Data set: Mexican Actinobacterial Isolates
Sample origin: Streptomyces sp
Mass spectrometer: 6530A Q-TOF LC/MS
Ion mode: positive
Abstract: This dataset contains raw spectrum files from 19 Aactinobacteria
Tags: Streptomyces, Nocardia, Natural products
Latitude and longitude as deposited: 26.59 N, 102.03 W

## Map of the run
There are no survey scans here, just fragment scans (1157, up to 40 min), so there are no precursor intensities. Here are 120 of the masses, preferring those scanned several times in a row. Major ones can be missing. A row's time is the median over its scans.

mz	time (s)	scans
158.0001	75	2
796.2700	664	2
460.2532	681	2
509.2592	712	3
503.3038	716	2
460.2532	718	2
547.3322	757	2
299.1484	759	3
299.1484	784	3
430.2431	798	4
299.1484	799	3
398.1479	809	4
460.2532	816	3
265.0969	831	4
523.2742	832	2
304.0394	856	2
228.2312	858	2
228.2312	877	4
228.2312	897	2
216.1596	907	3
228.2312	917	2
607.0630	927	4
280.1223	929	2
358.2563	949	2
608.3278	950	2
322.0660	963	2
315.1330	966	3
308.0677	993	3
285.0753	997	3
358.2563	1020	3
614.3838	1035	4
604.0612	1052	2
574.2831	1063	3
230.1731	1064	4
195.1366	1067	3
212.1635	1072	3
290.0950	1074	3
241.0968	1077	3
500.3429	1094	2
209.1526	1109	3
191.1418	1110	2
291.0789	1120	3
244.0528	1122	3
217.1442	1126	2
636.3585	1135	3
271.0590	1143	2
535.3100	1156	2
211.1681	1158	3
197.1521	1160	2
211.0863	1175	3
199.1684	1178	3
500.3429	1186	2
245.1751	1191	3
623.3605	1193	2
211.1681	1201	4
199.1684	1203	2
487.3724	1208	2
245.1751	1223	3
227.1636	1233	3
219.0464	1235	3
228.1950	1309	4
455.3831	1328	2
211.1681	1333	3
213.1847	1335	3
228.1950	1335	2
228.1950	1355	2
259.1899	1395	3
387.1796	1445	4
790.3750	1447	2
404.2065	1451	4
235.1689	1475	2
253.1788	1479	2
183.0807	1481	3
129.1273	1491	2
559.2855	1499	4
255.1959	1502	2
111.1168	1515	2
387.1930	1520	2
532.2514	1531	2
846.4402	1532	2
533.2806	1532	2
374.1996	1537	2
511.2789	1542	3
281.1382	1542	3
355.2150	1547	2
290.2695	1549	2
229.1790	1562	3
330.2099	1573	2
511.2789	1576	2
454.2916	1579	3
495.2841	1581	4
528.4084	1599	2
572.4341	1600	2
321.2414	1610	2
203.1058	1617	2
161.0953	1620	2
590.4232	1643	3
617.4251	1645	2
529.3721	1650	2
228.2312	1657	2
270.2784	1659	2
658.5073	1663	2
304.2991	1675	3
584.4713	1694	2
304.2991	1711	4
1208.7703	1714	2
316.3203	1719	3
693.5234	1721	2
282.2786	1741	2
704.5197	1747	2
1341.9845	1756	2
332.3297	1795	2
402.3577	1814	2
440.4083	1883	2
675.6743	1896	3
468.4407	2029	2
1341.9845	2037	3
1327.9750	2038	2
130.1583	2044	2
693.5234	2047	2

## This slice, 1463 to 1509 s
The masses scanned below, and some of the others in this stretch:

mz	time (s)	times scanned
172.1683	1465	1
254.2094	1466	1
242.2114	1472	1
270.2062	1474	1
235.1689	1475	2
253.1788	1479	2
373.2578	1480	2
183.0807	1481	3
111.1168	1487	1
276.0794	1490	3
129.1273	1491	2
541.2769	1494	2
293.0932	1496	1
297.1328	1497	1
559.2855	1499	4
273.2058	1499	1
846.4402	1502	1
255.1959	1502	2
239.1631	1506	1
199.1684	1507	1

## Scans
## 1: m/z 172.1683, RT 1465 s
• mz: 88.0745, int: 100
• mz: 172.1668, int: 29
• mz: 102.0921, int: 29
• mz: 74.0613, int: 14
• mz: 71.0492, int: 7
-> C10H22NO+; most likely C10H21NO as [M+H]+. No structure assigned. (p = 1.00).
Ranked candidates for C10H21NO [M+H]+: Decanamide, CCCCCCCCCC(N)=O 46%; other 54%
Peak formulas, by exact mass: 102.0921 = C5H12NO+ (C5H10 lost); 88.0745 = C4H10NO+ (C6H12 lost); 74.0613 = C3H8NO+ (C7H14 lost); 71.0492 = C4H7O+ (C6H15N lost)

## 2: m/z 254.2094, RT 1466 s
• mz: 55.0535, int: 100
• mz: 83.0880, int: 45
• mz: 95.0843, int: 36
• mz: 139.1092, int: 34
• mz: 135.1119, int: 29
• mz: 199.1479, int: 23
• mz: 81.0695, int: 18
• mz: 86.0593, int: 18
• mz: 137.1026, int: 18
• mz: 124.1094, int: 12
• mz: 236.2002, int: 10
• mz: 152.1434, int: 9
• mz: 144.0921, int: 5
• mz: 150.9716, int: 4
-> Best ion formula, uncertain: C15H28NO2+. This ion alone may not settle the call. (p = 0.62).
Peak formulas, by exact mass: 236.2002 = C15H26NO+ (H2O lost); 152.1434 = C10H18N+ (C5H10O2 lost); 95.0843 = C7H11+ (C8H17NO2 lost); 86.0593 = C4H8NO+ (C11H20O lost); 81.0695 = C6H9+ (C9H19NO2 lost); 55.0535 = C4H7+ (C11H21NO2 lost)

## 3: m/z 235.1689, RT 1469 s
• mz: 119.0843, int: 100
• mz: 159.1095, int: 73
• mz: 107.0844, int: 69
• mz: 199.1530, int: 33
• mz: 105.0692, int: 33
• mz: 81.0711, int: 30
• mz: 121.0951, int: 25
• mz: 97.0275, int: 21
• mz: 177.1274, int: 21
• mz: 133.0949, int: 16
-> Best ion formula, uncertain: C15H23O2+. (p = 0.65).
Ranked candidates for C15H22O2 [M+H]+: Peribysin D, CC1CCCC2CC3OCC4=C3C(OC4)C12C 10%; other 90%
Peak formulas, by exact mass: 177.1274 = C12H17O+ (C3H6O lost); 119.0843 = C9H11+ (C6H12O2 lost); 107.0844 = C8H11+ (C7H12O2 lost); 105.0692 = C8H9+ (C7H14O2 lost); 97.0275 = C5H5O2+ (C10H18 lost); 81.0711 = C6H9+ (C9H14O2 lost)

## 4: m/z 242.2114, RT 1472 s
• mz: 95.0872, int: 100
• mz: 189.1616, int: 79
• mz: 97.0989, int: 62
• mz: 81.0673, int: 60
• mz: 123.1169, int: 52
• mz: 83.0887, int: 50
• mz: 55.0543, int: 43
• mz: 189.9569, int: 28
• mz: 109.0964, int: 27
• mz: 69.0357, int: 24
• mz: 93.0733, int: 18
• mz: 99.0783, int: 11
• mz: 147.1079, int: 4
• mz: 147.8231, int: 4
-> The ion is C14H28NO2+. A better scan would help confirm this. Much of the strong signal is not assigned to this ion.

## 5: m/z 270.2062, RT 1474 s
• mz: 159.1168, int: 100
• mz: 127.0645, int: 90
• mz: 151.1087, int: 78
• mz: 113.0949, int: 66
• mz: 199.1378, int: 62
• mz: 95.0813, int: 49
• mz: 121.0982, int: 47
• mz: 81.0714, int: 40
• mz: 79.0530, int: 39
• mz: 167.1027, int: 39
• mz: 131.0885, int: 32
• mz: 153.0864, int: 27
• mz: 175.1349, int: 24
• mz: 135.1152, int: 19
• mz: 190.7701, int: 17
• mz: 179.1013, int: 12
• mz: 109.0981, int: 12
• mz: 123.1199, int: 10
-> Best ion formula, uncertain: C15H28NO3+. Much of the strong signal is not assigned to this ion.

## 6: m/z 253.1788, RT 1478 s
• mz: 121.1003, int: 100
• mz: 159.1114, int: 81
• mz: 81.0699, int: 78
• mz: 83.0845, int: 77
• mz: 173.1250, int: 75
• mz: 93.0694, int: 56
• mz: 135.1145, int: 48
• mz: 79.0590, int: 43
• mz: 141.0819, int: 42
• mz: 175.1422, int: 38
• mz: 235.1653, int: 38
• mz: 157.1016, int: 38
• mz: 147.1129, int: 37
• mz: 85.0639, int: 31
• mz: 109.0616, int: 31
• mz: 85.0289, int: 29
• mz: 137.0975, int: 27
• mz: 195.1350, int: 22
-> Best ion formula, uncertain: C15H25O3+.

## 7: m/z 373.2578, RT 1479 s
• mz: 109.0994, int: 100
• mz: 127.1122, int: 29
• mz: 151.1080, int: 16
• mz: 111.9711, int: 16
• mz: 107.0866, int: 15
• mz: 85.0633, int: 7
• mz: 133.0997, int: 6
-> Best ion formula, uncertain: C20H37O6+. (p = 0.73).
Peak formulas, by exact mass: 133.0997 = C10H13+; 127.1122 = C8H15O+; 109.0994 = C8H13+; 107.0866 = C8H11+; 85.0633 = C5H9O+

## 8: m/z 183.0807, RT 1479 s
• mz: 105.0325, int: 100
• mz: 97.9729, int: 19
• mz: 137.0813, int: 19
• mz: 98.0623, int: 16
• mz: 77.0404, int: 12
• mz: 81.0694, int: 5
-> Likely Benzophenone, O=C(c1ccccc1)c1ccccc1 (C13H10O, [M+H]+). (p = 0.83).
Ranked candidates for C13H10O [M+H]+: Benzophenone, O=C(c1ccccc1)c1ccccc1 83%; other 17%
Peak formulas, by exact mass: 105.0325 = C7H5O+ benzoyl

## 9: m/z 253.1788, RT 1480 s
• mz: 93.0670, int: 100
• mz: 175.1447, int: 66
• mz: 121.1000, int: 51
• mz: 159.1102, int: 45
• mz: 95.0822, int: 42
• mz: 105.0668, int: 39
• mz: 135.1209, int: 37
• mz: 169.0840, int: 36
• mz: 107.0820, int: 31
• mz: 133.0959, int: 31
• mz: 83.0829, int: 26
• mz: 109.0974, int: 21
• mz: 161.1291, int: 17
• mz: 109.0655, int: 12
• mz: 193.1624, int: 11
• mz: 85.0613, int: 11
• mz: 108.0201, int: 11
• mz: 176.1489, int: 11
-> Best ion formula, uncertain: C15H25O3+. Much of the strong signal is not assigned to this ion.

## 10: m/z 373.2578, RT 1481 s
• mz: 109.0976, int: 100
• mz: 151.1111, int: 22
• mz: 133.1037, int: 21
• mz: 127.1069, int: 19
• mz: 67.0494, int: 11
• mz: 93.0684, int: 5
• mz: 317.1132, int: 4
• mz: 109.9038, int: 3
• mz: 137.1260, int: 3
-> Best ion formula, uncertain: C20H37O6+. A better scan would help confirm this. Much of the strong signal is not assigned to this ion.

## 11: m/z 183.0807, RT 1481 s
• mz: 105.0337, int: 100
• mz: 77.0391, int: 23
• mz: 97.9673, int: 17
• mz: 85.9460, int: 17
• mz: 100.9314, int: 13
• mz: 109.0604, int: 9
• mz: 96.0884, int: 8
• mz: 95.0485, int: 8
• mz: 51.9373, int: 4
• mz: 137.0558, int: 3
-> [M+H]+ of C13H10O; best candidate, uncertain: Benzophenone, O=C(c1ccccc1)c1ccccc1. A better scan would help confirm this. (p = 0.68).
Ranked candidates for C13H10O [M+H]+: Benzophenone, O=C(c1ccccc1)c1ccccc1 68%; 1-phenylhepta-2,4-diyn-1-one, CCC#CC#CC(=O)c1ccccc1 6%; 2-cyclopenta-2,4-dien-1-ylidene-1-phenylethanone, O=C(C=C1C=CC=C1)c1ccccc1 4%; C=C1C=CC=C1C(=O)c1ccccc1 (in silico) 3%; other 19%
Peak formulas, by exact mass: 105.0337 = C7H5O+ (C6H6 lost); 95.0485 = C6H7O+ (C7H4 lost); 77.0391 = C6H5+ (C7H6O lost)

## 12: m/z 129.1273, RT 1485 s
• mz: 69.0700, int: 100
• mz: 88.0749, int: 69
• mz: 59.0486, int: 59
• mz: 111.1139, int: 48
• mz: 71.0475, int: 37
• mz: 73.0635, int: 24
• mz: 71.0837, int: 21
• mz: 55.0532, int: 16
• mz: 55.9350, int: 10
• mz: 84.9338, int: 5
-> C8H17O+; most likely C8H16O as [M+H]+. No structure assigned. (p = 0.95).
Peak formulas, by exact mass: 73.0635 = C4H9O+ (C4H8 lost); 71.0837 = C5H11+ (C3H6O lost); 71.0475 = C4H7O+ (C4H10 lost); 69.0700 = C5H9+ (C3H8O lost); 59.0486 = C3H7O+ (C5H10 lost); 55.0532 = C4H7+ (C4H10O lost)

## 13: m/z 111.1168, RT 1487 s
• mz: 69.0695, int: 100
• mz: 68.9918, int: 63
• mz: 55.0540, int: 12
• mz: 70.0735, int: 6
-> Appears at about the same time as scan 12, and together they fit one molecule, C8H16O, as [M+H]+ there and [M+H-H2O]+ here. The ion is then C8H15+.
Peak formulas, by exact mass: 69.0695 = C5H9+ (C3H6 lost); 55.0540 = C4H7+ (C4H8 lost)

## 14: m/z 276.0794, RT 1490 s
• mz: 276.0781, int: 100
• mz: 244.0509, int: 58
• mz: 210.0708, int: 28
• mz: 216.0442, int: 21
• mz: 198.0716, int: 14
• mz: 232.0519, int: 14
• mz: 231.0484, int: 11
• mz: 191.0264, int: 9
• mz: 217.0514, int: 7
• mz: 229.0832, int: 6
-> Likely Collismycin A, COc1cc(-c2ccccn2)nc(C=NO)c1SC (C13H13N3O2S, [M+H]+). (p = 0.83).
Ranked candidates for C13H13N3O2S [M+H]+: Collismycin A, COc1cc(-c2ccccn2)nc(C=NO)c1SC 83%; other 17%
Peak formulas, by exact mass: 276.0781 = C13H14N3O2S+ precursor; 244.0509 = C12H10N3OS+ (CH4O lost); 232.0519 = C11H10N3OS+ (C2H4O lost); 191.0264 = C9H7N2OS+ (C4H7NO lost)

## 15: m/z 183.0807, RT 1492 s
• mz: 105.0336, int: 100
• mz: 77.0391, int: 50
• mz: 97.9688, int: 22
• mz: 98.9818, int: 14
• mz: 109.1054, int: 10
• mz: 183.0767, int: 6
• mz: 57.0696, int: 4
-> Likely Benzophenone, O=C(c1ccccc1)c1ccccc1 (C13H10O, [M+H]+). (p = 0.83). Likely class: Benzene and substituted derivatives.
Ranked candidates for C13H10O [M+H]+: Benzophenone, O=C(c1ccccc1)c1ccccc1 83%; other 17%
Peak formulas, by exact mass: 105.0336 = C7H5O+ benzoyl; 77.0391 = C6H5+ phenyl

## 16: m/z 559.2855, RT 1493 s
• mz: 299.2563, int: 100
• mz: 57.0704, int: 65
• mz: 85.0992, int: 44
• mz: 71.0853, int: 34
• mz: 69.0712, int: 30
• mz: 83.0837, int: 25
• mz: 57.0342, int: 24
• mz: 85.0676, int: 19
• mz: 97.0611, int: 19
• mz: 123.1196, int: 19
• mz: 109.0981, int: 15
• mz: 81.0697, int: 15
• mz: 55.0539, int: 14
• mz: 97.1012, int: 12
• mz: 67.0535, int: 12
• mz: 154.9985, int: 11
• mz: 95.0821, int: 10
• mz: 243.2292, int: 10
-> Tentatively the lipid LPI 15:0 (C24H47O12P, [M+H]+). (p = 0.57).
Peak formulas, by exact mass: 299.2563 = C18H35O3+; 243.2292 = C15H31O2+; 97.1012 = C7H13+; 85.0992 = C6H13+; 83.0837 = C6H11+; 81.0697 = C6H9+; 71.0853 = C5H11+; 69.0712 = C5H9+; 67.0535 = C5H7+; 57.0704 = C4H9+; 57.0342 = C3H5O+; 55.0539 = C4H7+

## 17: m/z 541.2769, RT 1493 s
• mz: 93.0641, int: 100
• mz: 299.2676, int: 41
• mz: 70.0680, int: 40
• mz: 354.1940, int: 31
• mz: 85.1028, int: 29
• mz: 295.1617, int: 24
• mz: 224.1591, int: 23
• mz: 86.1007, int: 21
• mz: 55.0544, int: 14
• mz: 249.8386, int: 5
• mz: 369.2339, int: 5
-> Best ion formula, uncertain: C24H46O11P+. This ion alone may not settle the call. Much of the strong signal is not assigned to this ion.

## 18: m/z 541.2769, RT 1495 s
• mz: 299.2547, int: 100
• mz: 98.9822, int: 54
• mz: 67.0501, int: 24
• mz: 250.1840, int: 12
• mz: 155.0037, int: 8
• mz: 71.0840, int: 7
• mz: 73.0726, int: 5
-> Best ion formula, uncertain: C24H46O11P+. This ion alone may not settle the call. (p = 0.55).
Peak formulas, by exact mass: 299.2547 = C18H35O3+; 98.9822 = H4O4P+; 71.0840 = C5H11+

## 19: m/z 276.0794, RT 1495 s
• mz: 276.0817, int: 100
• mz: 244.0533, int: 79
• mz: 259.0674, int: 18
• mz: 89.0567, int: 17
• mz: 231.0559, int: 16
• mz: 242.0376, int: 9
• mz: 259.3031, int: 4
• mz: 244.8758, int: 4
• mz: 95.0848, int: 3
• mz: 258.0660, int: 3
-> Likely Collismycin A, COc1cc(-c2ccccn2)nc(C=NO)c1SC or a close isomer (C13H13N3O2S, [M+H]+). (p = 0.87).
Ranked candidates for C13H13N3O2S [M+H]+: Collismycin A, COc1cc(-c2ccccn2)nc(C=NO)c1SC 36%; other 64%
Peak formulas, by exact mass: 276.0817 = C13H14N3O2S+ precursor; 244.0533 = C12H10N3OS+ (CH4O lost); 242.0376 = C12H8N3OS+; 231.0559 = C12H11N2OS+ (CH3NO lost)

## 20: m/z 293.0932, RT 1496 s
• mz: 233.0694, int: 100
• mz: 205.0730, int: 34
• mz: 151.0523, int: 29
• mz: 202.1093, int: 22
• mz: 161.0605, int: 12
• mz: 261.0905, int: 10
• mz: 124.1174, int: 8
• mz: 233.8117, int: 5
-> C17H13N2O3+; most likely C17H12N2O3 as [M+H]+. No structure assigned. A better scan would help confirm this. (p = 0.82).
Ranked candidates for C17H12N2O3 [M+H]+: Phaitanthrin e, COC(=O)c1c2ccccc2n2c(=O)c3ccccc3[nH]c12 19%; other 81%
Peak formulas, by exact mass: 233.0694 = C15H9N2O+ (C2H4O2 lost); 161.0605 = C10H9O2+ (C7H4N2O lost); 151.0523 = C12H7+ (C5H6N2O3 lost)

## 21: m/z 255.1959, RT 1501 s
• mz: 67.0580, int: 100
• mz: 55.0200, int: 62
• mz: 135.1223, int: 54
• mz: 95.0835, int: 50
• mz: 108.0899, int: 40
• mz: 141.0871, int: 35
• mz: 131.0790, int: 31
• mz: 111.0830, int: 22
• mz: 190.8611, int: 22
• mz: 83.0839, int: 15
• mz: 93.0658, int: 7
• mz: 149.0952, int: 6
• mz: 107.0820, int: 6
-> Best ion formula, uncertain: C15H27O3+. A better scan would help confirm this. Much of the strong signal is not assigned to this ion.

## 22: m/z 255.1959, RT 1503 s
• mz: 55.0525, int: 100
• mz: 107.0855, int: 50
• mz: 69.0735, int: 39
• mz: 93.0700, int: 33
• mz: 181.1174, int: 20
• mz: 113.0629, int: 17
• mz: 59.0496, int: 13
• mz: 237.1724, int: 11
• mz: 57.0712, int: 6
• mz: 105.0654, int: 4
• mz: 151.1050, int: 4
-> Best ion formula, uncertain: C15H27O3+. (p = 0.82).
Ranked candidates for C15H28O4 [M+H-H2O]+: Pentadecanedioic acid, O=C(O)CCCCCCCCCCCCCC(=O)O 16%; 14-methoxy-14-oxotetradecanoic acid, COC(=O)CCCCCCCCCCCCC(=O)O 6%; other 78%
Peak formulas, by exact mass: 107.0855 = C8H11+ (C7H16O3 lost); 93.0700 = C7H9+ (C8H18O3 lost); 59.0496 = C3H7O+ (C12H20O2 lost); 57.0712 = C4H9+ (C11H18O3 lost); 55.0525 = C4H7+

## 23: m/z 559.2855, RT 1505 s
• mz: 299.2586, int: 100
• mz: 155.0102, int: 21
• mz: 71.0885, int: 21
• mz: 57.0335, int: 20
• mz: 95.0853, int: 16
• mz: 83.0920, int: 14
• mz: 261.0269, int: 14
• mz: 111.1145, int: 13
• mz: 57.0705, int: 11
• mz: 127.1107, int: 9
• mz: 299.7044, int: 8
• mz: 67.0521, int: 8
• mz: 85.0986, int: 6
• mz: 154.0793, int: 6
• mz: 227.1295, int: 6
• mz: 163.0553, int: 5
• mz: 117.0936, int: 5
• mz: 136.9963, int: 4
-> C24H48O12P+; most likely C24H47O12P as [M+H]+. No structure assigned. A better scan would help confirm this. (p = 0.92).
Peak formulas, by exact mass: 299.2586 = C18H35O3+; 227.1295 = C12H19O4+; 163.0553 = C13H7+; 155.0102 = C3H8O5P+; 127.1107 = C8H15O+; 95.0853 = C7H11+; 57.0705 = C4H9+; 57.0335 = C3H5O+

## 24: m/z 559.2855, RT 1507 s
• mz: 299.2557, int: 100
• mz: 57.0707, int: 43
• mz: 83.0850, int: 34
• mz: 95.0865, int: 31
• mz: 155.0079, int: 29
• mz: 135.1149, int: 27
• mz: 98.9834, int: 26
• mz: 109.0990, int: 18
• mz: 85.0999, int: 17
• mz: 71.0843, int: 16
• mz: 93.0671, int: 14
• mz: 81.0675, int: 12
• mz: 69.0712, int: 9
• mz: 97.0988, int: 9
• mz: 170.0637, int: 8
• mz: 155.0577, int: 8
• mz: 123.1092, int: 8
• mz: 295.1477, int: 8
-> C24H48O12P+; most likely C24H47O12P as [M+H]+. No structure assigned. (p = 0.76).
Peak formulas, by exact mass: 299.2557 = C18H35O3+; 135.1149 = C10H15+; 98.9834 = H4O4P+; 95.0865 = C7H11+; 85.0999 = C6H13+; 83.0850 = C6H11+; 71.0843 = C5H11+; 69.0712 = C5H9+; 57.0707 = C4H9+

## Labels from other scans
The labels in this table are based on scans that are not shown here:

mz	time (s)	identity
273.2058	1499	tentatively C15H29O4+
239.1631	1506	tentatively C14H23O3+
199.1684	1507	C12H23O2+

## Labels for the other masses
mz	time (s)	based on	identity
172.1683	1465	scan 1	probably C10H21NO [M+H]+
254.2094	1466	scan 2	tentatively C15H28NO2+
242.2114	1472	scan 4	probably C14H28NO2+ (the spectrum may be mixed)
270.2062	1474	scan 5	tentatively C15H28NO3+ (the spectrum may be mixed)
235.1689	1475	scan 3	tentatively C15H23O2+
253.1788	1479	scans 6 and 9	tentatively C15H25O3+
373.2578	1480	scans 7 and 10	tentatively C20H37O6+
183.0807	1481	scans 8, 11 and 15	likely Benzophenone, C13H10O [M+H]+, usually a lab contaminant
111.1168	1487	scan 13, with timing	probably [M+H-H2O]+ of the molecule that gives 129.1273 (C8H16O)
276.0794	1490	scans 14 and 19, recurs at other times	likely Collismycin A, C13H13N3O2S [M+H]+ (perhaps background, or a peak's tail)
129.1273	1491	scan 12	probably C8H16O [M+H]+
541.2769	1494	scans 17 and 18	tentatively C24H46O11P+ (the spectrum may be mixed)
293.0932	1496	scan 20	probably C17H12N2O3 [M+H]+
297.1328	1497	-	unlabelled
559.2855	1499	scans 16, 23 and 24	tentatively LPI 15:0, C24H47O12P [M+H]+
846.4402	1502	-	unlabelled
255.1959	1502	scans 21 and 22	tentatively C15H27O3+ (the spectrum may be mixed)

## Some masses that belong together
- At 1491 s, 2 masses probably come from one molecule, C8H16O: 129.1273 [M+H]+ and 111.1168 [M+H-H2O]+.